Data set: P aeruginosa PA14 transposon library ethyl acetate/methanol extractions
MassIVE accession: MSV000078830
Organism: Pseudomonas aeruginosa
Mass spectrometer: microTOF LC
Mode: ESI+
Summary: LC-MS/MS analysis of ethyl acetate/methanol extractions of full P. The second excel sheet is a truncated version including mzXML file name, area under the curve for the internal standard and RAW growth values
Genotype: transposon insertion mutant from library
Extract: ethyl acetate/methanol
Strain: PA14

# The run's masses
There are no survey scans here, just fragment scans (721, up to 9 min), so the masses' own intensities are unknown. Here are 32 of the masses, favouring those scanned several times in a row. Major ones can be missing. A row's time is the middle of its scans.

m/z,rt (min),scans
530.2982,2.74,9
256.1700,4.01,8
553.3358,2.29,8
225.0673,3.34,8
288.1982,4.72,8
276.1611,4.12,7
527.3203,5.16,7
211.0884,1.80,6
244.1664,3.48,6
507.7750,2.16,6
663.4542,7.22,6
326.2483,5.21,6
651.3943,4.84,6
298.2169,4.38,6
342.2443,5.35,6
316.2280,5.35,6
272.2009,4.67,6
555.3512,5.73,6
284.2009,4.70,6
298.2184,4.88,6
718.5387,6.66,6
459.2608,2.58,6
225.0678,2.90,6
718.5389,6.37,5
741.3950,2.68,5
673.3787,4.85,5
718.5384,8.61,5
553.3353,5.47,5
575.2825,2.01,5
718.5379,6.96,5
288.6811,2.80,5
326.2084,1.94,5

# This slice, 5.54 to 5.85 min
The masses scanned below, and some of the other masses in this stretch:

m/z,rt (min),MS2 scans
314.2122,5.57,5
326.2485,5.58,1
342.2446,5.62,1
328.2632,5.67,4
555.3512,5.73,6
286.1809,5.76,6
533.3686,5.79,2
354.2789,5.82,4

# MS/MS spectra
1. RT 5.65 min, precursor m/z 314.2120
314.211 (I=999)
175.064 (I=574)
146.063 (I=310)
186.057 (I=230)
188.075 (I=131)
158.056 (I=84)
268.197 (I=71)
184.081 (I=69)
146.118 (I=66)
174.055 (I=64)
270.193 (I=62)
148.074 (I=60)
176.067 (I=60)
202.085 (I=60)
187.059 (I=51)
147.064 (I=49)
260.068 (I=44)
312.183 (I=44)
Ion formula probably C20H28NO2+. This scan alone may not settle the call.
Annotated peaks: 314.211 C20H28NO2+ precursor | 202.085 C12H12NO2+ | 186.057 C11H8NO2+ | 174.055 C10H8NO2+ | 146.118 C7H16NO2+
Candidates for C20H27NO2 [M+H]+, with the chance of each: 1-hydroxy-2-[(Z)-undec-4-enyl]quinolin-4-one, CCCCCCC=CCCCc1cc(=O)c2ccccc2n1O (0.15) | 2-((Z)-undec-4'-enyl)-4-hydroxyquinoline N-oxide, CCCCCCC=CCCCc1cc(O)c2ccccc2[n+]1[O-] (0.03) | none of these (0.82)

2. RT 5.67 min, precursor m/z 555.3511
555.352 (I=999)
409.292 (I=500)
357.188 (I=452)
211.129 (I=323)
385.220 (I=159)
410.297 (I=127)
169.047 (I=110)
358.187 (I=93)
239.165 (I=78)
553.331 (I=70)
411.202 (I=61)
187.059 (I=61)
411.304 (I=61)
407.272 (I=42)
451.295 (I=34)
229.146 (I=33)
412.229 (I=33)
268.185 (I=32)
[M+Na]+ of C28H52O9; a weak lead is CCCCCCCCCC(CC(=O)O)OC(=O)CC(CCCCCCC)OC1OC(C)C(O)C(O)C1O or something close to it. Class: Fatty Acyls.
Annotated peaks: 555.352 C28H52NaO9+ precursor | 451.295 C22H43O9+ | 411.304 C22H44NaO5+ | 411.202 C19H32NaO8+ | 409.292 C22H42NaO5+ | 407.272 C22H40NaO5+ | 239.165 C14H23O3+ | 229.146 C12H21O4+ | 211.129 C10H20NaO3+ | 169.047 C6H10NaO4+
Candidates for C28H52O9 [M+Na]+, with the chance of each: CCCCCCCCCC(CC(=O)O)OC(=O)CC(CCCCCCC)OC1OC(C)C(O)C(O)C1O (0.40) | CCCCCCCCCC(CC(=O)OC(CCCCCCC)CC(=O)O)OC1OC(C)C(O)C(O)C1O (0.15) | none of these (0.45)

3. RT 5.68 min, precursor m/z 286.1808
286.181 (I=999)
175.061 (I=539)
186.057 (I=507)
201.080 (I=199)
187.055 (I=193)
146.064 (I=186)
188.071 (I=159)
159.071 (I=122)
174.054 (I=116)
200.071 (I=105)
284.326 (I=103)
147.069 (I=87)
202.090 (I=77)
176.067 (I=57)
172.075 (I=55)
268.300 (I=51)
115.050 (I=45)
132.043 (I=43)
Ion formula probably C18H24NO2+.
Annotated peaks: 286.181 C18H24NO2+ precursor | 200.071 C12H10NO2+ (C6H14 lost) | 188.071 C11H10NO2+ (C7H14 lost) | 186.057 C11H8NO2+ | 174.054 C10H8NO2+ | 172.075 C11H10NO+ | 132.043 C8H6NO+

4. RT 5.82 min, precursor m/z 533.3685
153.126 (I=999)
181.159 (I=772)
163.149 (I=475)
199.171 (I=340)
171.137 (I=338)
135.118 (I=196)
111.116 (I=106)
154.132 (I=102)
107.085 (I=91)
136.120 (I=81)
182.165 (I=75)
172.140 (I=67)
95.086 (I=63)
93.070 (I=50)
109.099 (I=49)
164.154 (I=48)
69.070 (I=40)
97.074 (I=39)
Comes out with scan 2, and the two masses fit one molecule, C28H52O9, as [M+Na]+ there and [M+H]+ here. Going by this scan only: [M+H]+ of C28H52O9; a weak lead is CCCCCCCCCC(CC(=O)OC(CCCCCCC)CC(=O)O)OC1OC(C)C(O)C(O)C1O or something close to it. Class: Fatty Acyls.
Annotated peaks: 199.171 C12H23O2+ | 181.159 C12H21O+ | 171.137 C10H19O2+ | 163.149 C12H19+ | 153.126 C10H17O+ | 135.118 C10H15+ | 111.116 C8H15+ | 107.085 C8H11+ | 95.086 C7H11+ | 93.070 C7H9+
Candidates for C28H52O9 [M+H]+, with the chance of each: CCCCCCCCCC(CC(=O)OC(CCCCCCC)CC(=O)O)OC1OC(C)C(O)C(O)C1O (0.26) | CCCCCCCCCC(CC(=O)O)OC(=O)CC(CCCCCCC)OC1OC(C)C(O)C(O)C1O (0.18) | none of these (0.56)

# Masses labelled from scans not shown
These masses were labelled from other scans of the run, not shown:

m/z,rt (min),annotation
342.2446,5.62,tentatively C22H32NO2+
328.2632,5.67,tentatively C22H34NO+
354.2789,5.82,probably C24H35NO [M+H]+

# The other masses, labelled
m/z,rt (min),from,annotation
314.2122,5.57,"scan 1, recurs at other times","tentatively C20H28NO2+ (perhaps background, or a peak's tail)"
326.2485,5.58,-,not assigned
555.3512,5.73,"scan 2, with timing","tentatively CCCCCCCCCC(CC(=O)O)OC(=O)CC(CCCCCCC)OC1OC(C)C(O)C(O)C1O or an isomer, C28H52O9 [M+Na]+, though it may just be [M+Na]+ of the molecule that gives 533.3686 (C28H52O9)"
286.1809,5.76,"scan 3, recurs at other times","tentatively C18H24NO2+ (perhaps background, or a peak's tail)"
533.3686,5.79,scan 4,"tentatively CCCCCCCCCC(CC(=O)OC(CCCCCCC)CC(=O)O)OC1OC(C)C(O)C(O)C1O or an isomer, C28H52O9 [M+H]+"